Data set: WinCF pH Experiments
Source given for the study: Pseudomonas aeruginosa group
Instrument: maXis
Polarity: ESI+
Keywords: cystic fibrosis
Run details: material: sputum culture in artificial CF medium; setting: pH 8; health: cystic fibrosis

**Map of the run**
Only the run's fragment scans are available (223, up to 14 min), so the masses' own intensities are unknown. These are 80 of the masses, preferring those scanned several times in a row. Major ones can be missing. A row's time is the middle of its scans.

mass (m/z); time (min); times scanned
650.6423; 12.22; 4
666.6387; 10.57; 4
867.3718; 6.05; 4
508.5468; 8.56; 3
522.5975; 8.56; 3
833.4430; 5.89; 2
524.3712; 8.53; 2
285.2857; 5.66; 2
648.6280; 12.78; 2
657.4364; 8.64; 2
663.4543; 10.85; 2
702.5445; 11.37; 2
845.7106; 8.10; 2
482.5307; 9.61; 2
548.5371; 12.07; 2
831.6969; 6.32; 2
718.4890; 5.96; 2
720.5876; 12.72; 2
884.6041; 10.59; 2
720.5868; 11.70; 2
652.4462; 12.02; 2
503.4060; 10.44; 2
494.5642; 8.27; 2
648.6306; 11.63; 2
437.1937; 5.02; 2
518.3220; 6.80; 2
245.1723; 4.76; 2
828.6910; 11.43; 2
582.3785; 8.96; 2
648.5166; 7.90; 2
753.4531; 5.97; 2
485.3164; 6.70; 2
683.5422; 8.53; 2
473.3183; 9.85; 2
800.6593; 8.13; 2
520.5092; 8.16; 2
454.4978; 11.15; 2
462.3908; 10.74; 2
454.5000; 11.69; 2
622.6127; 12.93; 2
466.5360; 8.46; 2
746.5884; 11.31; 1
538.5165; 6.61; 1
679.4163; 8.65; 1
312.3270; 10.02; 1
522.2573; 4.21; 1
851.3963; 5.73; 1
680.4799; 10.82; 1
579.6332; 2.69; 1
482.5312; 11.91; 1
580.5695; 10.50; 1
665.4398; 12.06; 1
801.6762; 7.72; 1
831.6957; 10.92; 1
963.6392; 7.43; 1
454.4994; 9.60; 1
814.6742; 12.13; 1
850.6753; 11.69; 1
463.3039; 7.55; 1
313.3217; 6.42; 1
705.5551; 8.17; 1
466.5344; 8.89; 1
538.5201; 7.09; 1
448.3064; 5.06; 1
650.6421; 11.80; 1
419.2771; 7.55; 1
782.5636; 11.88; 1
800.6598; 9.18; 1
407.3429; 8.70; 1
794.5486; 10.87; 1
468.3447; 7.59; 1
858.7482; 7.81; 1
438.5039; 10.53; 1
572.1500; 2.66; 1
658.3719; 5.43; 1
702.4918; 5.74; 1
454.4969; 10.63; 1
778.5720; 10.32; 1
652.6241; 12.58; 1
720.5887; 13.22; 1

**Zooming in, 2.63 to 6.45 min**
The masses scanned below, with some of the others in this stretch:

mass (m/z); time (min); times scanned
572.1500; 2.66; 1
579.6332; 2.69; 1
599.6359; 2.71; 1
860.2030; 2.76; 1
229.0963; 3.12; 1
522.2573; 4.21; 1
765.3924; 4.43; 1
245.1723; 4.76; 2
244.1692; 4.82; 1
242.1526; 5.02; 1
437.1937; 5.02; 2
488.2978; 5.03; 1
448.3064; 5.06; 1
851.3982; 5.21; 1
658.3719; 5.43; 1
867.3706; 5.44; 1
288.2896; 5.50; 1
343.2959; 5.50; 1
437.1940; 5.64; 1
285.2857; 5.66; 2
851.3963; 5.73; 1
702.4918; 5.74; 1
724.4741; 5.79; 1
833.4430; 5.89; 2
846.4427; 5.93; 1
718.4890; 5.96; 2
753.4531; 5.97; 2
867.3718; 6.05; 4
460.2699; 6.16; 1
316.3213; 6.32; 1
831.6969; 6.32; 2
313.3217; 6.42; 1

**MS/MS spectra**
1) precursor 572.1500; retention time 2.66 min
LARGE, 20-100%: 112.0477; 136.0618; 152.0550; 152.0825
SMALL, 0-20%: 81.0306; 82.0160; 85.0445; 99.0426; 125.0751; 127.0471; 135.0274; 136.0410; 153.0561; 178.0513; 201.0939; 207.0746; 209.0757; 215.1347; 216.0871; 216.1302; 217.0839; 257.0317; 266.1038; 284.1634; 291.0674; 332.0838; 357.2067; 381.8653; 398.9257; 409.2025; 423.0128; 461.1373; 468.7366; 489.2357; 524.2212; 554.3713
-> Assigned product ions: 209.0757 C6H13N2O6+, 152.0550 C4H10NO5+, 136.0618 C5H6N5+. Ion formula probably C20H27N7O11P+.
Structure candidates for C20H26N7O11P [M+H]+, most likely first:
Cc1cn(C2CC(OP(=O)(O)OCC3OC(n4cnc5c(=O)[nH]c(N)nc54)CC3O)C(CO)O2)c(=O)[nH]c1=O: 20%
Cc1cn(C2CC(O)C(COP(=O)(O)OC3CC(n4cnc5c(=O)[nH]c(N)nc54)OC3CO)O2)c(=O)[nH]c1=O: 5%
Cc1cn(C2CC(CO)C(OP(=O)(O)OCC3OC(n4cnc5c(=O)[nH]c(N)nc54)CC3O)O2)c(=O)[nH]c1=O: 5%
COC1C(OP(=O)(O)OCC2OC(n3cnc4c(N)ncnc43)CC2O)C(CO)OC1n1ccc(=O)[nH]c1=O: 4%
something else: 66%

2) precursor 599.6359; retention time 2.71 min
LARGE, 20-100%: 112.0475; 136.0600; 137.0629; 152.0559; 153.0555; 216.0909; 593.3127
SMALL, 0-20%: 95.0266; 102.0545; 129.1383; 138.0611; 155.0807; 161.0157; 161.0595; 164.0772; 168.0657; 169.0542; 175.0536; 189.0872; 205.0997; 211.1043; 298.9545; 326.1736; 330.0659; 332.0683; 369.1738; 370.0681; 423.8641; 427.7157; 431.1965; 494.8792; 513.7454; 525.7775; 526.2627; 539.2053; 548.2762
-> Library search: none. No formula scored well. Fragments with one fitting formula: 168.0657 C8H10NO3+, 129.1383 C7H17N2+, 102.0545 C4H8NO2+.

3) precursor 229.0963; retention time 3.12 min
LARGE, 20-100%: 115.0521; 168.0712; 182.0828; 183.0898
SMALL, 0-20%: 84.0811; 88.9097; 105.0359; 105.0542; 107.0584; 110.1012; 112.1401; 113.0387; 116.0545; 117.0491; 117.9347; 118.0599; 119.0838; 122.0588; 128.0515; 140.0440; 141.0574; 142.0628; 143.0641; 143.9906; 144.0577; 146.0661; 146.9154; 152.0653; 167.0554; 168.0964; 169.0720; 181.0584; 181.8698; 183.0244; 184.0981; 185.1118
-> Assigned ions: 122.0588 C7H8NO+, 113.0387 C9H5+. Ion formula probably C13H13N2O2+. Some main peaks are unassigned, so the spectrum may be mixed.

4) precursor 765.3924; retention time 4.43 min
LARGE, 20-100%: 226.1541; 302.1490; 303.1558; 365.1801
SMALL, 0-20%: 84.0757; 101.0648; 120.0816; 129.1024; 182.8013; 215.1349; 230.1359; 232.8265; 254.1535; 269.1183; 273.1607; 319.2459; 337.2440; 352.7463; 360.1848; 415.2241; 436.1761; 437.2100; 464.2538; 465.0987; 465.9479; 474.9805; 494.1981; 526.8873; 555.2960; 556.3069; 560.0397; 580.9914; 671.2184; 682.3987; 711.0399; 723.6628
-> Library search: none. No formula scored well. Fragments with one fitting formula: 129.1024 C6H13N2O+, 120.0816 C8H10N+.

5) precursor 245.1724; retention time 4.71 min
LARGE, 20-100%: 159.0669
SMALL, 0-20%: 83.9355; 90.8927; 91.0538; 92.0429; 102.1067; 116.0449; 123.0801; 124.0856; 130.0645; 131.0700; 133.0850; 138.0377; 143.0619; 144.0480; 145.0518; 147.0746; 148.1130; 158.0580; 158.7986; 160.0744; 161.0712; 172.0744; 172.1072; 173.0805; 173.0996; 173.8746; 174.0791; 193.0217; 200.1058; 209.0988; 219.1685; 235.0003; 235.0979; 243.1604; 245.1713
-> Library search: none. No formula scored well. Fragments with one fitting formula: 172.1072 C7H14N3O2+.

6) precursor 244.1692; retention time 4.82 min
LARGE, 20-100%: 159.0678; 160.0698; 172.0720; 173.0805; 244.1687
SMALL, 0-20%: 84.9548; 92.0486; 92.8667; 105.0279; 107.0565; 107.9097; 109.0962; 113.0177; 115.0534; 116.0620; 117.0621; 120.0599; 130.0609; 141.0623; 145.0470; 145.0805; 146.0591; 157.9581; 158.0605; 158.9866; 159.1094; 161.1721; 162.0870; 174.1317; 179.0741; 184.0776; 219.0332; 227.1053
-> Peaks explained: 115.0534 C9H7+, 92.0486 C6H6N+. C16H22NO+; most likely C16H21NO as [M+H]+. No structure assigned. Some main peaks are unassigned, so the spectrum may be mixed.

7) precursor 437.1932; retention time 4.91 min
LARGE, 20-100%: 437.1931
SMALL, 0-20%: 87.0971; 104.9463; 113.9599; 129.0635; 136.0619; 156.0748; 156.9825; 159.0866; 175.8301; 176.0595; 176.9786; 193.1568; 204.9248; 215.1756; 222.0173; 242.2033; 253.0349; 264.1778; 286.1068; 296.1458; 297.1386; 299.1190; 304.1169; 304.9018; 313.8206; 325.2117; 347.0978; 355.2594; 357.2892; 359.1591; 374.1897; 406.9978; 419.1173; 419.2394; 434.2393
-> Ion formula C24H30NaO6+; adduct and structure open. Another ion of the same compound would help confirm this. Some main peaks are unassigned, so the spectrum may be mixed.

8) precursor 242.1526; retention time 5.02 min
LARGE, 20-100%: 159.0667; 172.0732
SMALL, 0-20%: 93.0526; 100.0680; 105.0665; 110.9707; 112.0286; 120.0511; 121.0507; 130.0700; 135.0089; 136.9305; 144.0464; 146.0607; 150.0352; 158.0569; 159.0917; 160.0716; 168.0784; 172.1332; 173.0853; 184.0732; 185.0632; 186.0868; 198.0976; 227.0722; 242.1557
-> Ion formula probably C16H20NO+. Some main peaks are unassigned, so the spectrum may be mixed.

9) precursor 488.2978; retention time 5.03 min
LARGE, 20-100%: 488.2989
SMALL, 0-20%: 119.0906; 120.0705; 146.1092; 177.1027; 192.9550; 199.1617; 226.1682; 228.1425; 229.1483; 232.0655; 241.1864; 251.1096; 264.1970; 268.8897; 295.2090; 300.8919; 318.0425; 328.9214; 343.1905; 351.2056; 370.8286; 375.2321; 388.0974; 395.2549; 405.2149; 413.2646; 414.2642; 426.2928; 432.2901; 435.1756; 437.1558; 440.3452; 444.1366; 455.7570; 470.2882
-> Fragment formulas: 470.2882 C26H41NNaO5+, 414.2642 C25H36NO4+, 413.2646 C24H38NaO4+, 395.2549 C24H36NaO3+, 264.1970 C16H26NO2+. Ion formula probably C26H43NNaO6+.

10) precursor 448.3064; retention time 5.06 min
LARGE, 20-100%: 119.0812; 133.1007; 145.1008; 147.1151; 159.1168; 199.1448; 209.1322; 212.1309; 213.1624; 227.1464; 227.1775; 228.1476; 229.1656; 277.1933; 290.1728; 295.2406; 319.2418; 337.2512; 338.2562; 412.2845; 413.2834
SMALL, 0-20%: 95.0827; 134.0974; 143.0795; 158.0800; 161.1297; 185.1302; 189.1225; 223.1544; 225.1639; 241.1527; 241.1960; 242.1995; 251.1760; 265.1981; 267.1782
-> Assigned product ions: 412.2845 C26H38NO3+, 337.2512 C24H33O+, 319.2418 C24H31+, 213.1624 C16H21+, 209.1322 C16H17+, 133.1007 C10H13+. Tentatively glycocholic acid, CC(CCC(=O)NCC(=O)O)C1CCC2C3C(O)CC4CC(O)CCC4(C)C3CC(O)C12C or a related isomer (C26H43NO6, [M+H-H2O]+).

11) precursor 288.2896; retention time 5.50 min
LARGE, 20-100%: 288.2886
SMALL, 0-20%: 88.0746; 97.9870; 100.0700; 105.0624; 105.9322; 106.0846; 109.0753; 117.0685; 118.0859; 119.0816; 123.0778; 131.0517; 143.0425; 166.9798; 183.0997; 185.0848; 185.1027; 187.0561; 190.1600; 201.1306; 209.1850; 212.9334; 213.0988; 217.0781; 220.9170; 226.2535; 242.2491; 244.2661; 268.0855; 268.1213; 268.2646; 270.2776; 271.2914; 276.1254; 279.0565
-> Fragment formulas: 270.2776 C17H36NO+, 242.2491 C15H32NO+, 226.2535 C15H32N+, 118.0859 C5H12NO2+, 88.0746 C4H10NO+. Ion formula C17H38NO2+; adduct and structure open. Some main peaks are unassigned, so the spectrum may be mixed.

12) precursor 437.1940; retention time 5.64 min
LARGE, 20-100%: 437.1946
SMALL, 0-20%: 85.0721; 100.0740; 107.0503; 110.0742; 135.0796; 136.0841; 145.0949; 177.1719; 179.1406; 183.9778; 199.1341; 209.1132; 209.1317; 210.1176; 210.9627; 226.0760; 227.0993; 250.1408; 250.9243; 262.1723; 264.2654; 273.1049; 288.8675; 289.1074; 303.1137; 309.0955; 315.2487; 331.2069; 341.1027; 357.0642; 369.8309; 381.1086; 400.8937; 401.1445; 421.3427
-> Assigned ions: 289.1074 C16H17O5+, 209.1317 C16H17+, 209.1132 C10H18NaO3+, 179.1406 C10H20NaO+, 135.0796 C9H11O+. Ion formula probably C24H30NaO6+.

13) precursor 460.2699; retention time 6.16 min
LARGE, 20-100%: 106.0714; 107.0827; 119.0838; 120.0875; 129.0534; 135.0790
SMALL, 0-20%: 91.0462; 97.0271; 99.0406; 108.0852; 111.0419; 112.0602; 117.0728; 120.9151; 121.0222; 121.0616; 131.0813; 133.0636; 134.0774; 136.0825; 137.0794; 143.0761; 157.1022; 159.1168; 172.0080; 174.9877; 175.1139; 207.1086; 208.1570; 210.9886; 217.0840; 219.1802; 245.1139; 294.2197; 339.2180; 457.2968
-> Ion formula probably C26H38NO6+. This scan alone may not settle the call. Some main peaks are unassigned, so the spectrum may be mixed.

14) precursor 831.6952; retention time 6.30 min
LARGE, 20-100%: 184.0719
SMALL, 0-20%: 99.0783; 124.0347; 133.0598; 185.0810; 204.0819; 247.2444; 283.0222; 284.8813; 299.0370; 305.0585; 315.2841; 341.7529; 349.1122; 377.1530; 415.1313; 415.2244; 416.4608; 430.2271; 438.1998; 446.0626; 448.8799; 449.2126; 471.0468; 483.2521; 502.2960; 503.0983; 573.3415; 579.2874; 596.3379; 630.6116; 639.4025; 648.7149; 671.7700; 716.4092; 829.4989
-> Assigned product ions: 185.0810 C9H13O4+, 133.0598 C4H9N2O3+. A weak lead: SM 42:0;O4, C47H97N2O8P, [M+H-H2O]+.

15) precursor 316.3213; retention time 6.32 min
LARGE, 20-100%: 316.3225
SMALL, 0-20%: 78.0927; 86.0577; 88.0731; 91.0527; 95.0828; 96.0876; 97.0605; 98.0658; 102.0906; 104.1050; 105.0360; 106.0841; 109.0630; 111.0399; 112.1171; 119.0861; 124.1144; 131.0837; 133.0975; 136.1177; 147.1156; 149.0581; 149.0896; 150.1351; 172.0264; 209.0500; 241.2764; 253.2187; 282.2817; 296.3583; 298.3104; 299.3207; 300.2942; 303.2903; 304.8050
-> Fragments: 298.3104 C19H40NO+, 102.0906 C5H12NO+. Ion formula C19H42NO2+; adduct and structure open.

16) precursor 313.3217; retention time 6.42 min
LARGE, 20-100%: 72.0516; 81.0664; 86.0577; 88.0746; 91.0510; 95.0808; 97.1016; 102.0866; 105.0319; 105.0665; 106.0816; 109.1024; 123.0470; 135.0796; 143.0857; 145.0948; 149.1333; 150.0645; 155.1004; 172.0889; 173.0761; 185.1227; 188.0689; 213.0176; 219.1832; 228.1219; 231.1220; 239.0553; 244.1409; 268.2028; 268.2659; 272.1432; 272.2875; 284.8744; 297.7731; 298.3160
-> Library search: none. No formula scored well. Fragments with one fitting formula: 97.1016 C7H13+, 88.0746 C4H10NO+.

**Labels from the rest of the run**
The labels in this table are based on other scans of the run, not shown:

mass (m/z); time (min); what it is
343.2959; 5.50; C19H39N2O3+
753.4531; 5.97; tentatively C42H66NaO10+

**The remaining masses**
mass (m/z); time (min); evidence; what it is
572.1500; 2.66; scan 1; tentatively C20H27N7O11P+
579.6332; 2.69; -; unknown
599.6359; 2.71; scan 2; unknown
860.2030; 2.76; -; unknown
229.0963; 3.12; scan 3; tentatively C13H13N2O2+ (the spectrum may be mixed)
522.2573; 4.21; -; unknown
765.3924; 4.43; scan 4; unknown
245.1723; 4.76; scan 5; unknown
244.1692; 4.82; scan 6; probably C16H21NO [M+H]+ (the spectrum may be mixed)
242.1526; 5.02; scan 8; tentatively C16H20NO+ (the spectrum may be mixed)
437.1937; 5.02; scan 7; probably C24H30NaO6+ (the spectrum may be mixed)
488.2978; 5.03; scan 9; tentatively C26H43NNaO6+
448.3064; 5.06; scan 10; tentatively glycocholic acid or an isomer, C26H43NO6 [M+H-H2O]+
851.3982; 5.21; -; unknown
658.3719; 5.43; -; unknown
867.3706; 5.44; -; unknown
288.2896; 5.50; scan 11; probably C17H38NO2+ (the spectrum may be mixed)
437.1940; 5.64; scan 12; tentatively C24H30NaO6+
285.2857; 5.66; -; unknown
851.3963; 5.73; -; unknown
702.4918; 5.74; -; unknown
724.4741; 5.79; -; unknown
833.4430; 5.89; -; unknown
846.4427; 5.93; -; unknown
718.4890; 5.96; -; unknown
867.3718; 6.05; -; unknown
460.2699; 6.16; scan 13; tentatively C26H38NO6+ (the spectrum may be mixed)
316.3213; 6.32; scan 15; probably C19H42NO2+
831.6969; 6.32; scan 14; tentatively SM 42:0;O4, C47H97N2O8P [M+H-H2O]+
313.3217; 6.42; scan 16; unknown